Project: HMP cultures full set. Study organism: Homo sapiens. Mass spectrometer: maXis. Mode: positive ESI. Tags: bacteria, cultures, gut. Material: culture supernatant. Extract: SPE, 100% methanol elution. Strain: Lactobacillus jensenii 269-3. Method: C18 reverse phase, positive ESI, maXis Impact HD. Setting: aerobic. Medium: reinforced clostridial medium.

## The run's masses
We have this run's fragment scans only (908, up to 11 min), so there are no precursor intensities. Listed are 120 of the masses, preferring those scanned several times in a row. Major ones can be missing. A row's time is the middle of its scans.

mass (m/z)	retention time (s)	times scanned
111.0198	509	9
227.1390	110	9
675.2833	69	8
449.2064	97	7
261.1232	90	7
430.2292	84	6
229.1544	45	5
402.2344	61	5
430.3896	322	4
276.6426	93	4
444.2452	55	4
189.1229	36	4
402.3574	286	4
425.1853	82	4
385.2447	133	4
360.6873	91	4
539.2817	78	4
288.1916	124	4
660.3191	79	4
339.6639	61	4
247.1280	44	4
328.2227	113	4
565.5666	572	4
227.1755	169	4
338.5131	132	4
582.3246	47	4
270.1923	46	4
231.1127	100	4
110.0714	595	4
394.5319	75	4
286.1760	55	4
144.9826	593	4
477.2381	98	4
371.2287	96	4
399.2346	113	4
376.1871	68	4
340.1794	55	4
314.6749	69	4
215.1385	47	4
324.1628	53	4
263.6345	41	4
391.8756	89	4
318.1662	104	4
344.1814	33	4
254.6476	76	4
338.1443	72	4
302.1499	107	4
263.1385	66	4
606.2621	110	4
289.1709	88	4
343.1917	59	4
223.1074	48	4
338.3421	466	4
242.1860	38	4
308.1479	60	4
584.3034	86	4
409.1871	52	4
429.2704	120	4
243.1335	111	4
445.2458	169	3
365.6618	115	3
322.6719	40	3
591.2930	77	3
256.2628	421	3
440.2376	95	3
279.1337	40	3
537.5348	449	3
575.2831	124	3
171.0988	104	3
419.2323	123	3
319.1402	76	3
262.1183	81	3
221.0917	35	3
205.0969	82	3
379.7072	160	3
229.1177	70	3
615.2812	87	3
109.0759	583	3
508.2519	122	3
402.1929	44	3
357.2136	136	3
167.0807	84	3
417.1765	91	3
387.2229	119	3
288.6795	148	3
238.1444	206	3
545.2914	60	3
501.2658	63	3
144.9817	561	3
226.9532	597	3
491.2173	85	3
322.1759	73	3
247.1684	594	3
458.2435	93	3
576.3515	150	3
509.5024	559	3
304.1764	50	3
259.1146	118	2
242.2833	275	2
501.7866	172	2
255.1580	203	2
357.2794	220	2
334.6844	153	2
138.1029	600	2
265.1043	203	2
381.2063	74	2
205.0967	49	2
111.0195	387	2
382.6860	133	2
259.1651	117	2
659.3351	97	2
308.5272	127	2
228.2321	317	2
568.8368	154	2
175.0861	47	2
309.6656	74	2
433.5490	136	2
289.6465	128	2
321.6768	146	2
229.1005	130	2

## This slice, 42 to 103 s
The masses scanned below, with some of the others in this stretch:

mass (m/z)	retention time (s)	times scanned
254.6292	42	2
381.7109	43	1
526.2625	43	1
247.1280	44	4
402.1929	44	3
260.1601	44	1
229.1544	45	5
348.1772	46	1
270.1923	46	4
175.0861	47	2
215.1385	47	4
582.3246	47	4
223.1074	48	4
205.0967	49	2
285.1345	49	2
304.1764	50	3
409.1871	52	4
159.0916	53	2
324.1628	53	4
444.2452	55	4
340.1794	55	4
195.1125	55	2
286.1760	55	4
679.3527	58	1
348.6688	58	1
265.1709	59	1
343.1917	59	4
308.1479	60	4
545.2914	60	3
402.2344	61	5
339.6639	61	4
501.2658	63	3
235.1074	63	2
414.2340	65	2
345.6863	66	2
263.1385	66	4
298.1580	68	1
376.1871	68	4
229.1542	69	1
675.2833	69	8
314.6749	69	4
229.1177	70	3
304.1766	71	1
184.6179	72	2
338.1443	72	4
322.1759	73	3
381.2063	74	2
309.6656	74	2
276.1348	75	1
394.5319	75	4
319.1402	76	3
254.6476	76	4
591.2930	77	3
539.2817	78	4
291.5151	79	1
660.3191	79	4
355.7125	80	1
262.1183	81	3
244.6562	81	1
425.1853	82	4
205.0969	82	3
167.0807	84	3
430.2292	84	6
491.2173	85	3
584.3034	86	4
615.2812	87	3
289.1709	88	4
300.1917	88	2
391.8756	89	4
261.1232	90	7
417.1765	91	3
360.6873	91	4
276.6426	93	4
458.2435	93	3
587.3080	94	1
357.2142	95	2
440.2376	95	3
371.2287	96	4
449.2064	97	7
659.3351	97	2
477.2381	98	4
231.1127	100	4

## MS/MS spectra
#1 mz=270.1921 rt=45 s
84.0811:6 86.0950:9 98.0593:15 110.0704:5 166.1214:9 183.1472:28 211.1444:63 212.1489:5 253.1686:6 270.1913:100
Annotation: Assigned product ions: 211.1444 C11H19N2O2+, 166.1214 C10H16NO+, 98.0593 C5H8NO+. Ion C12H24N5O2+, likely [M+H]+ of C12H23N5O2; structure open. Likely class: Carboxylic acids and derivatives.
Chance of each structure for C12H23N5O2 [M+H]+: cyclo(L-Leu-Arg), CC(C)CC1NC(=O)C(CCCNC(=N)N)NC1=O 49% | CCC(C)C1NC(=O)C(CCCNC(=N)N)NC1=O (in silico) 8% | other 43%

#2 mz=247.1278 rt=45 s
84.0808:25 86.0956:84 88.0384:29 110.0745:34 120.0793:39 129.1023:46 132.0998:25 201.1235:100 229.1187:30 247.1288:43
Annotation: Peaks explained: 201.1235 C9H17N2O3+, 86.0956 C5H12N+. Ion C10H19N2O5+, likely [M+H]+ of C10H18N2O5; structure open. Likely class: Carboxylic acids and derivatives.
Chance of each structure for C10H18N2O5 [M+H]+: aspartylleucine, CC(C)CC(NC(=O)C(N)CC(=O)O)C(=O)O 7% | Asp-Ile, CCC(C)C(NC(=O)C(N)CC(=O)O)C(=O)O 4% | other 89%

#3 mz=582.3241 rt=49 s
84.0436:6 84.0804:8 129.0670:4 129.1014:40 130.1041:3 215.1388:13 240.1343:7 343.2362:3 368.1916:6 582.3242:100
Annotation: Fragment formulas: 240.1343 C11H18N3O3+, 215.1388 C10H19N2O3+, 84.0804 C5H10N+, 84.0436 C4H6NO+. Ion C26H44N7O8+, likely [M+H]+ of C26H43N7O8; structure open. Likely class: Polypeptides.

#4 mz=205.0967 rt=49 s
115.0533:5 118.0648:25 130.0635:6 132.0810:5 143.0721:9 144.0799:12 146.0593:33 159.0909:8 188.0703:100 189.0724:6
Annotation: The precursor loses H3N (ammonia) to 188.0703. Level 2: Tryptophan | C11H12N2O2 | [M+H]+ | NC(Cc1c[nH]c2ccccc12)C(=O)O Ambiguous: O=C(O)CNCc1c[nH]c2ccccc12 fits too. Compound class: Organoheterocyclic compounds > Indoles and derivatives.

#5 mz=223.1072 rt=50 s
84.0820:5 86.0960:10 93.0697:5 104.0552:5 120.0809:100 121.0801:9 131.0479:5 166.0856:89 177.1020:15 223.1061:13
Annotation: Assigned product ions: 177.1020 C10H13N2O+, 166.0856 C9H12NO2+, 93.0697 C7H9+. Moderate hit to Glycyl-L-phenylalanine, NCC(=O)NC(Cc1ccccc1)C(=O)O; C11H14N2O3 as [M+H]+. The formula is firmer than the structure. Belongs to Organic acids and derivatives > Carboxylic acids and derivatives.

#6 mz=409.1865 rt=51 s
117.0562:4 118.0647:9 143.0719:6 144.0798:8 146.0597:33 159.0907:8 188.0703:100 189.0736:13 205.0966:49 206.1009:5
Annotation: Elutes with scan 4, and together they fit one molecule, C11H12N2O2, as [M+H]+ there and [2M+H]+ here. So this ion is probably C22H25N4O4+.

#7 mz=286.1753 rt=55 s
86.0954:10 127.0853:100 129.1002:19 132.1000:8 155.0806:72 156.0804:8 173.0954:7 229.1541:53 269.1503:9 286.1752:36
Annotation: Ion C13H24N3O4+, likely [M+H]+ of C13H23N3O4; structure open. Likely class: Polypeptides.
Chance of each structure for C13H23N3O4 [M+H]+: Gly-Pro-Leu, CC(C)CC(NC(=O)C1CCCN1C(=O)CN)C(=O)O 23% | Gly-Pro-Ile, CCC(C)C(NC(=O)C1CCCN1C(=O)CN)C(=O)O 19% | other 58%

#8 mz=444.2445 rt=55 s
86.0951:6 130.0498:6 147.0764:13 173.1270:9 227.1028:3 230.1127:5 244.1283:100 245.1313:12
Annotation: Assigned product ions: 244.1283 C10H18N3O4+, 173.1270 C8H17N2O2+, 147.0764 C5H11N2O3+, 86.0951 C5H12N+. Ion C19H34N5O7+, likely [M+H]+ of C19H33N5O7; structure open.
Chance of each structure for C19H33N5O7 [M+H]+: CCC(C)C(NC(=O)C(N)CO)C(=O)N1CCCC1C(=O)NC(CCC(N)=O)C(=O)O (in silico) 13% | CC(C)CC(NC(=O)C(N)CO)C(=O)N1CCCC1C(=O)NC(CCC(N)=O)C(=O)O (in silico) 6% | other 81%

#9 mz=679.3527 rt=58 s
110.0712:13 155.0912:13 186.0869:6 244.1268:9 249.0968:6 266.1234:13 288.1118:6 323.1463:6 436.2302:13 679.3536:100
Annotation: Fragment formulas: 186.0869 C7H12N3O3+, 155.0912 C6H11N4O+, 110.0712 C5H8N3+. Ion C29H47N10O9+, likely [M+H]+ of C29H46N10O9; structure open. Likely class: Polypeptides.
Chance of each structure for C29H46N10O9 [M+H]+: CC(C)CC(NC(=O)CNC(=O)C(CCC(N)=O)NC(=O)C(N)Cc1cnc[nH]1)C(=O)N1CCCC1C(=O)NC(CCC(N)=O)C(=O)O 19% | CCC(C)C(NC(=O)CNC(=O)C(CCC(N)=O)NC(=O)C(N)Cc1cnc[nH]1)C(=O)N1CCCC1C(=O)NC(CCC(N)=O)C(=O)O (in silico) 5% | other 76%

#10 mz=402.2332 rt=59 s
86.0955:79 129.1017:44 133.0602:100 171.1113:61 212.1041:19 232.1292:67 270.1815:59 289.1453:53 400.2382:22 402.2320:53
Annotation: Peaks explained: 232.1292 C9H18N3O4+, 171.1113 C8H15N2O2+, 133.0602 C4H9N2O3+, 86.0955 C5H12N+. Ion C17H32N5O6+, likely [M+H]+ of C17H31N5O6; structure open. Likely class: Polypeptides.
Chance of each structure for C17H31N5O6 [M+H]+: CCC(C)C(N)C(=O)NCC(=O)NC(C(=O)NC(CC(N)=O)C(=O)O)C(C)C (in silico) 7% | CC(C)CC(N)C(=O)NCC(=O)NC(C(=O)NC(CC(N)=O)C(=O)O)C(C)C (in silico) 5% | other 88%

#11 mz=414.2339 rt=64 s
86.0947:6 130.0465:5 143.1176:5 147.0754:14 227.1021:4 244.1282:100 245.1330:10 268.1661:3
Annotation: Fragments: 244.1282 C10H18N3O4+, 147.0754 C5H11N2O3+, 143.1176 C7H15N2O+. Ion C18H32N5O6+, likely [M+H]+ of C18H31N5O6; structure open. Likely class: Polypeptides.
Chance of each structure for C18H31N5O6 [M+H]+: CCC(C)C(NC(=O)CN)C(=O)N1CCCC1C(=O)NC(CCC(N)=O)C(=O)O (in silico) 11% | CC(C)CC(NC(=O)CN)C(=O)N1CCCC1C(=O)NC(CCC(N)=O)C(=O)O (in silico) 5% | other 84%

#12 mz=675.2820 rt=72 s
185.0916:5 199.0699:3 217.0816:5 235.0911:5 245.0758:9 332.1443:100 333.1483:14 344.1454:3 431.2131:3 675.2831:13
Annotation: Ion C27H43N6O14+, likely [M+H]+ of C27H42N6O14; structure open. Likely class: Polypeptides.

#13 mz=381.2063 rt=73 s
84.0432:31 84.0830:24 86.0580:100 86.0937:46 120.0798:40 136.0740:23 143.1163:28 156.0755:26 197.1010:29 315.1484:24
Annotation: No confident match or formula.

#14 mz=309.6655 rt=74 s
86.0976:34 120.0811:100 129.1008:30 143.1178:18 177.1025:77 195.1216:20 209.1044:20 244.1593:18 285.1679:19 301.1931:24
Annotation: No confident match or formula.

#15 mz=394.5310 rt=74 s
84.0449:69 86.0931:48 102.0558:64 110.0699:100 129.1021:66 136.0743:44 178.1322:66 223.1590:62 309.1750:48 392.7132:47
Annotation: Low-mass fragments fit 84.0449 C4H6NO+. Commonly read as 84.0449 (glutamate or glutamine fragment), though other structures fit.

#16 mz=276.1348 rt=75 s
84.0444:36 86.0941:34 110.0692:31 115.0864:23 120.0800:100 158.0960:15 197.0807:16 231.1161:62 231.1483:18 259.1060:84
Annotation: Best ion formula, uncertain: C14H18N3O3+.

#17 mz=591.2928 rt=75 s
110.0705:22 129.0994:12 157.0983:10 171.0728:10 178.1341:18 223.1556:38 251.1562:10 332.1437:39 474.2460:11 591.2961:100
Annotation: Unassigned.

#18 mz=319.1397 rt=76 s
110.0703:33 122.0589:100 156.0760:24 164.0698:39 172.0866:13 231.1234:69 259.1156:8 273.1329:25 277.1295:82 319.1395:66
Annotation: Fragments: 277.1295 C13H17N4O3+, 231.1234 C12H15N4O+, 122.0589 C7H8NO+. Ion C15H19N4O4+, likely [M+H]+ of C15H18N4O4; structure open. Likely class: Carboxylic acids and derivatives.
Chance of each structure for C15H18N4O4 [M+H]+: CC(=O)c1cccn1CCC(=O)NC(Cc1cnc[nH]1)C(=O)O (in silico) 17% | other 83%

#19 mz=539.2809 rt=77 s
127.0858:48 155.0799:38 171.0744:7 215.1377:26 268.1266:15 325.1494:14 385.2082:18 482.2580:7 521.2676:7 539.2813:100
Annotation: Fragments: 215.1377 C10H19N2O3+, 155.0799 C7H11N2O2+, 127.0858 C6H11N2O+. Ion C24H39N6O8+, likely [M+H]+ of C24H38N6O8; structure open. Likely class: Polypeptides.
Chance of each structure for C24H38N6O8 [M+H]+: CC(C)C(NC(=O)C1CCCN1C(=O)CNC(=O)C1CC(O)CN1C(=O)C1CCCN1C(=O)CN)C(=O)O (in silico) 21% | other 79%

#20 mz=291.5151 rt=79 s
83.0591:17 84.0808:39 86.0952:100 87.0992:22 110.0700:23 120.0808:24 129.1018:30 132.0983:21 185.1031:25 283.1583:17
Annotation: Low-mass fragments fit 86.0952 C5H12N+, 84.0808 C5H10N+. Commonly read as 86.0952 (leucine or isoleucine immonium), 84.0808 (lysine or pipecolate immonium), though other structures fit.

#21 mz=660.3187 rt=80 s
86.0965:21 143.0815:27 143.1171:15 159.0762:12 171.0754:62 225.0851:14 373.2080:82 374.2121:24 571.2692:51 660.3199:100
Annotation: Fragments: 571.2692 C24H39N6O10+, 171.0754 C7H11N2O3+, 143.0815 C6H11N2O2+, 86.0965 C5H12N+. Best ion formula, uncertain: C27H46N7O12+.

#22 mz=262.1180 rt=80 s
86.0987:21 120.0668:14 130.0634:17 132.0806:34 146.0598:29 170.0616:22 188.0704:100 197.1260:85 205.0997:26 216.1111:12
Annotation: Composition C13H16N3O3+; not identified further. A better scan would help confirm this.

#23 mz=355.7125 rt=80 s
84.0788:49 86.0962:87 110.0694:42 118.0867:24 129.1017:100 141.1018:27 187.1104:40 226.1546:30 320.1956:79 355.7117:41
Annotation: Low-mass fragments fit 118.0867 C5H12NO2+, 86.0962 C5H12N+. Commonly read as 86.0962 (leucine or isoleucine immonium), though other structures fit.

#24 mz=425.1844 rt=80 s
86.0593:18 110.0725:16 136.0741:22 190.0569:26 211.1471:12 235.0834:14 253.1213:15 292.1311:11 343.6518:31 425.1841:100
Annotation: Low-mass fragments fit 86.0593 C4H8NO+.

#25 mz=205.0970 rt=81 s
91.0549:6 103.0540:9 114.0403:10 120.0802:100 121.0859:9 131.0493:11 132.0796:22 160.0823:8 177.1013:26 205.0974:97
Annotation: Assigned ions: 177.1013 C10H13N2O+, 132.0796 C9H10N+, 131.0493 C9H7O+. Composition C11H13N2O2+; not identified further. Likely class: Carboxylic acids and derivatives.

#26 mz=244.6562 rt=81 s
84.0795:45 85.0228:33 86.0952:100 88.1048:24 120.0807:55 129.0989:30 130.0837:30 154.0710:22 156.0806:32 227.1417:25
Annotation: No annotation.

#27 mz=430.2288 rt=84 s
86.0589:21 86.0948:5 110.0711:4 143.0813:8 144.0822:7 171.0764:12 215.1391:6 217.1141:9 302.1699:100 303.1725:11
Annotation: Ion C18H32N5O7+, likely [M+H]+ of C18H31N5O7; structure open. Likely class: Carboxylic acids and derivatives. A better scan would help confirm this.
Chance of each structure for C18H31N5O7 [M+H]+: CC(C)CC(NC(=O)CN)C(=O)N1CC(O)CC1C(=O)NCC(=O)NC(C)C(=O)O (in silico) 8% | CCC(C)C(NC(=O)CN)C(=O)N1CC(O)CC1C(=O)NCC(=O)NC(C)C(=O)O (in silico) 3% | other 89%

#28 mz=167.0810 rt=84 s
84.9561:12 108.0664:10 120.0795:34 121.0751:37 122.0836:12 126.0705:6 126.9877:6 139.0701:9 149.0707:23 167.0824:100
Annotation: Tentative formulas, best first: C8H11N2O2+ 0.88. Top candidate: [M+H]+ of C8H10N2O2. If C8H11N2O2+: assigned product ions: 149.0707 C8H9N2O+, 121.0751 C7H9N2+. Losses from the precursor: H2O to 149.0707, CH2O2 to 121.0751.

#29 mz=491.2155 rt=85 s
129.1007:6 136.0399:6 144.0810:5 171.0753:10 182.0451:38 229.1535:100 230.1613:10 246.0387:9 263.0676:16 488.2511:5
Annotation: Peaks explained: 229.1535 C11H21N2O3+, 182.0451 C8H8NO4+, 171.0753 C7H11N2O3+, 144.0810 C10H10N+, 136.0399 C7H6NO2+. Ion C20H35N4O8S+, likely [M+H]+ of C20H34N4O8S; structure open. Likely class: Polypeptides.

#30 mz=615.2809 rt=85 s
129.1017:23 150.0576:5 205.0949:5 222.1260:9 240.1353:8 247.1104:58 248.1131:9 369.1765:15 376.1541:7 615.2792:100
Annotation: Ion C26H43N6O9S+, likely [M+H]+ of C26H42N6O9S; structure open. Likely class: Polypeptides.
Chance of each structure for C26H42N6O9S [M+H]+: CSCCC(NC(=O)C1CCCN1C(=O)C(CCC(=O)O)NC(=O)C(CCCCN)NC(=O)C1CCC(=O)N1)C(=O)O (in silico) 23% | other 77%

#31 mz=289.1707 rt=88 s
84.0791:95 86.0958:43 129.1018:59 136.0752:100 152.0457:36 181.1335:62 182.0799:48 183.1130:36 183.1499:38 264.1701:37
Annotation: Low-mass fragments fit 86.0958 C5H12N+. Commonly read as 86.0958 (leucine or isoleucine immonium), though other structures fit.

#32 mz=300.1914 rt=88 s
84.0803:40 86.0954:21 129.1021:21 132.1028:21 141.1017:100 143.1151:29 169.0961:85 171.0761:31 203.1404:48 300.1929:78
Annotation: Peaks explained: 171.0761 C7H11N2O3+, 169.0961 C8H13N2O2+, 141.1017 C7H13N2O+, 84.0803 C5H10N+. Best ion formula, uncertain: C14H26N3O4+. Likely class: Carboxylic acids and derivatives.
Chance of each structure for C14H25N3O4 [M+H]+: Pro-Ala-Ile, CCC(C)C(NC(=O)C(C)NC(=O)C1CCCN1)C(=O)O 20% | other 80%

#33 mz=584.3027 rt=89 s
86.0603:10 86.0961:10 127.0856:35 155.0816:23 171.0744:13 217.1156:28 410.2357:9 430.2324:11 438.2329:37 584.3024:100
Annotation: Ion C25H42N7O9+, likely [M+H]+ of C25H41N7O9; structure open. A better scan would help confirm this.

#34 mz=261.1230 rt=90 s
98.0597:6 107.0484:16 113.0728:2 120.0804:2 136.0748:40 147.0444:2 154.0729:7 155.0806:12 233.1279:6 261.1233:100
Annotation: Fragments: 233.1279 C13H17N2O2+, 155.0806 C7H11N2O2+, 136.0748 C8H10NO+, 107.0484 C7H7O+. Tentative: cyclo(tyrosyl-prolyl) (C14H16N2O3, [M+H]+), O=C1C(Cc2ccc(O)cc2)N=C(O)C2CCCN12, or a close isomer. Class: Organic acids and derivatives / Carboxylic acids and derivatives.

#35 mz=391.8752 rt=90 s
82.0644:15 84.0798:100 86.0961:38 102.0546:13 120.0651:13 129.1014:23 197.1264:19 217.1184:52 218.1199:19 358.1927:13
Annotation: Low-mass fragments fit 102.0546 C4H8NO2+, 86.0961 C5H12N+, 84.0798 C5H10N+, 82.0644 C5H8N+. Commonly read as 86.0961 (leucine or isoleucine immonium), 84.0798 (lysine or pipecolate immonium), though other structures fit.

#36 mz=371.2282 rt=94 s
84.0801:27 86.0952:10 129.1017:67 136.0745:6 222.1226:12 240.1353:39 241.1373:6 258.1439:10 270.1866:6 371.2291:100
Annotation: Peaks explained: 222.1226 C11H16N3O2+, 84.0801 C5H10N+. Composition C17H31N4O5+; not identified further.
Chance of each structure: Glu-Lys-Leu, CC(C)CC(NC(=O)C(CCCCN)NC(=O)C(N)CCC(=O)O)C(=O)O as [M+H-H2O]+ 6% | CC(C)CC(NC(=O)C(CCCCN)NC(=O)C1CCC(=O)N1)C(=O)O as [M+H]+ (in silico) 4% | Glu-Lys-Ile, CCC(C)C(NC(=O)C(CCCCN)NC(=O)C(N)CCC(=O)O)C(=O)O as [M+H-H2O]+ 4% | other 86%

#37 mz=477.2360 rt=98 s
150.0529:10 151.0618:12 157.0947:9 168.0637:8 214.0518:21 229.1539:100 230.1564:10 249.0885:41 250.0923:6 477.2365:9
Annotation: Fragments: 229.1539 C11H21N2O3+, 214.0518 C9H12NO3S+, 151.0618 C6H7N4O+. Composition C20H37N4O7S+; not identified further. Likely class: Polypeptides.

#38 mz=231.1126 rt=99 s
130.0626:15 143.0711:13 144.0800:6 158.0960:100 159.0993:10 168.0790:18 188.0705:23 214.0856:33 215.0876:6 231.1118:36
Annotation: Fragment formulas: 214.0856 C13H12NO2+, 188.0705 C11H10NO2+, 168.0790 C12H10N+, 158.0960 C11H12N+. Formula C13H14N2O2, ion [M+H]+. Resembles Tetrahydroharman-3-carboxylic acid (CC1NC(C(=O)O)Cc2c1[nH]c1ccccc21) but not peak for peak; possibly an isomer. (Harmala alkaloids)

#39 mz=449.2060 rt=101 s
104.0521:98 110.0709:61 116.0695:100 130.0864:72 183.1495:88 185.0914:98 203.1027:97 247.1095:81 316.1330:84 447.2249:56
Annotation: Fragments: 203.1027 C8H15N2O4+, 185.0914 C8H13N2O3+, 116.0695 C5H10NO2+, 104.0521 C4H10NS+. Ion C18H33N4O7S+, likely [M+H]+ of C18H32N4O7S; structure open. Likely class: Carboxylic acids and derivatives.
Chance of each structure for C18H32N4O7S [M+H]+: CSCCC(NC(=O)C(NC(=O)C(N)C(C)O)C(C)O)C(=O)N1CCCC1C(=O)O 47% | other 53%

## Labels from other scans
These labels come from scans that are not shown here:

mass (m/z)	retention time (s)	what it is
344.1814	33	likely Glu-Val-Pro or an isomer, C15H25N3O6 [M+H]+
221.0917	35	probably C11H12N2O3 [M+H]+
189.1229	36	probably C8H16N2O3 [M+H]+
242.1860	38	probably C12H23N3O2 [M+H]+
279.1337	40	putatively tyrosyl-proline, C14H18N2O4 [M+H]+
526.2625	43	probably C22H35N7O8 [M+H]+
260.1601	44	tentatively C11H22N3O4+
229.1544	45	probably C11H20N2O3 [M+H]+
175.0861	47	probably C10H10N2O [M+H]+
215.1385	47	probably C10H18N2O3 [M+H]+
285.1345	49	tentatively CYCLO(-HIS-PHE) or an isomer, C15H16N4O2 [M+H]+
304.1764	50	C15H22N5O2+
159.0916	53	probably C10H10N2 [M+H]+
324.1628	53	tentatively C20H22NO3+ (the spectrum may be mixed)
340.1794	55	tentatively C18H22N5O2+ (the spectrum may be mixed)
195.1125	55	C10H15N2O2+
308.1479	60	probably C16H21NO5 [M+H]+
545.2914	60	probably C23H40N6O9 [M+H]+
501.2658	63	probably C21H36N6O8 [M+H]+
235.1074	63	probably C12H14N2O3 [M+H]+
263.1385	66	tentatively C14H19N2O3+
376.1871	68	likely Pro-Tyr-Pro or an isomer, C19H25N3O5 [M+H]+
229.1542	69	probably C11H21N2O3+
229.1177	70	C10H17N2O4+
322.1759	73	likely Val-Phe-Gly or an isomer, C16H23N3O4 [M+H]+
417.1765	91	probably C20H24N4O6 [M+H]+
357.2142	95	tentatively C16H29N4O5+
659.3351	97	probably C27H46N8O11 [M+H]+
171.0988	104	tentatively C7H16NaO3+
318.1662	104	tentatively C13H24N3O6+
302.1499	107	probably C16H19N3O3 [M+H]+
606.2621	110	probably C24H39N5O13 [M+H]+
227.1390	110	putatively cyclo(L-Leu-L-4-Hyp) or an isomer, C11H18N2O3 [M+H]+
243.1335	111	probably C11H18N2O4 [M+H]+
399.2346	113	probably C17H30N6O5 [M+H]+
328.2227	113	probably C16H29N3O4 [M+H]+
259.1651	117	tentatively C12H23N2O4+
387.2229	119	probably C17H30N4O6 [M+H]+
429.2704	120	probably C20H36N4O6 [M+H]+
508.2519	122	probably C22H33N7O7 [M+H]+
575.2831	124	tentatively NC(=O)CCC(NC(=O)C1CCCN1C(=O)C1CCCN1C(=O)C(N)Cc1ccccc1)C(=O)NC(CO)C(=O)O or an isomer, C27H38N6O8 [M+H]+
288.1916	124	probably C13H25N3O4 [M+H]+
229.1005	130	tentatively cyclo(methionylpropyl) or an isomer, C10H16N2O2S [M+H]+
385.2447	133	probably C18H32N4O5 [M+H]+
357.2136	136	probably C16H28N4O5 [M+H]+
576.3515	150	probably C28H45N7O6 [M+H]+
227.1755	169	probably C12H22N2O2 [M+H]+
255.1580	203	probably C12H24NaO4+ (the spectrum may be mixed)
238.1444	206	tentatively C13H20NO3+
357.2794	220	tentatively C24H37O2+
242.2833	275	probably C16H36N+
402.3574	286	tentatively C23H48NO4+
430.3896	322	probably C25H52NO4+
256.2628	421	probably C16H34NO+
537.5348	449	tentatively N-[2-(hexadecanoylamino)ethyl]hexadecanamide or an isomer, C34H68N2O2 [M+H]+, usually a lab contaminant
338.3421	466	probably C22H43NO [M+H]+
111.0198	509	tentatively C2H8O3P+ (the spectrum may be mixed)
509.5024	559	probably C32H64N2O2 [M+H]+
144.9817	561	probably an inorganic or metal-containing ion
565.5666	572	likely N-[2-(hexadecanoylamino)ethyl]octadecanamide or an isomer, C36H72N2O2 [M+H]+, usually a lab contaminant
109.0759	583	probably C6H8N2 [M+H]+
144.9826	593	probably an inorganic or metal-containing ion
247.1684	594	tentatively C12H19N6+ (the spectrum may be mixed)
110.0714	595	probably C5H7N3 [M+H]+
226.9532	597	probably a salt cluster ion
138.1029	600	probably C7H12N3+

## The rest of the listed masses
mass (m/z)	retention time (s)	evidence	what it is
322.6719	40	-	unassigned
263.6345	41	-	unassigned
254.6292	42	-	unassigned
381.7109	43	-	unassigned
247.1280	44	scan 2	probably C10H18N2O5 [M+H]+
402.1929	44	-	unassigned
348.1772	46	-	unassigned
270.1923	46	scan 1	probably C12H23N5O2 [M+H]+
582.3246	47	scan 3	probably C26H43N7O8 [M+H]+
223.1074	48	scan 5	tentatively Glycyl-L-phenylalanine or an isomer, C11H14N2O3 [M+H]+
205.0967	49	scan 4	putatively Tryptophan or an isomer, C11H12N2O2 [M+H]+
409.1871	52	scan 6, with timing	probably [2M+H]+ of the molecule that gives 205.0967 (putatively Tryptophan or an isomer)
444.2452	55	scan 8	probably C19H33N5O7 [M+H]+
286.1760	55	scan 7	probably C13H23N3O4 [M+H]+
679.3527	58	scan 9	probably C29H46N10O9 [M+H]+
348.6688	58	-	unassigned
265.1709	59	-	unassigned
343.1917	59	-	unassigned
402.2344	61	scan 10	probably C17H31N5O6 [M+H]+
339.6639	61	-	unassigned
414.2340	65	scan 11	probably C18H31N5O6 [M+H]+
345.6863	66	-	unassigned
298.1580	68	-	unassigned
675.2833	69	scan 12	probably C27H42N6O14 [M+H]+
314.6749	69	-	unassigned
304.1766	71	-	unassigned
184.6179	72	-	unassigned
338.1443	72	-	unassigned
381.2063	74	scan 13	unassigned
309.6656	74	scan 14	unassigned
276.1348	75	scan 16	tentatively C14H18N3O3+
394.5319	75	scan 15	unassigned
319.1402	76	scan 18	probably C15H18N4O4 [M+H]+
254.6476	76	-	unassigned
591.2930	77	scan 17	unassigned
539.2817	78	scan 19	probably C24H38N6O8 [M+H]+
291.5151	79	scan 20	unassigned
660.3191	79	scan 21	tentatively C27H46N7O12+
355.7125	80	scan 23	unassigned
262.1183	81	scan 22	probably C13H16N3O3+
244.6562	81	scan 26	unassigned
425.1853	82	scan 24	unassigned
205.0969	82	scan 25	C11H13N2O2+
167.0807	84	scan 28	unassigned
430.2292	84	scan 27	probably C18H31N5O7 [M+H]+
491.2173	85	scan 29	probably C20H34N4O8S [M+H]+
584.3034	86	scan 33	probably C25H41N7O9 [M+H]+
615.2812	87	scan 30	probably C26H42N6O9S [M+H]+
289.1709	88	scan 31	unassigned
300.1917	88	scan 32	tentatively C14H26N3O4+
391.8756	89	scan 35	unassigned
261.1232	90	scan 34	tentatively cyclo(tyrosyl-prolyl) or an isomer, C14H16N2O3 [M+H]+
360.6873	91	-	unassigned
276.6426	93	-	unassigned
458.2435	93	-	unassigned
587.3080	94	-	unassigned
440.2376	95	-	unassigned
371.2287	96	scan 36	C17H31N4O5+
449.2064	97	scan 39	probably C18H32N4O7S [M+H]+
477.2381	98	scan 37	C20H37N4O7S+
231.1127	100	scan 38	tentatively Tetrahydroharman-3-carboxylic acid or an isomer, C13H14N2O2 [M+H]+
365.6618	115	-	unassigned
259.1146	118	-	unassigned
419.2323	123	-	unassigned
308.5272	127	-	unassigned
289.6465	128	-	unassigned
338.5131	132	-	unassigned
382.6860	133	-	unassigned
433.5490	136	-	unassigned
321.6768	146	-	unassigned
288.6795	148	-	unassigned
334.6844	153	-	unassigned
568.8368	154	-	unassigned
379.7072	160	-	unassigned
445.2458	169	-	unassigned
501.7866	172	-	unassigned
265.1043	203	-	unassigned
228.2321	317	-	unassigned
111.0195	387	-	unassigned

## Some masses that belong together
- At 49 s, 2 masses probably come from one molecule, putatively Tryptophan or an isomer (C11H12N2O2): 205.0967 [M+H]+ and 409.1871 [2M+H]+.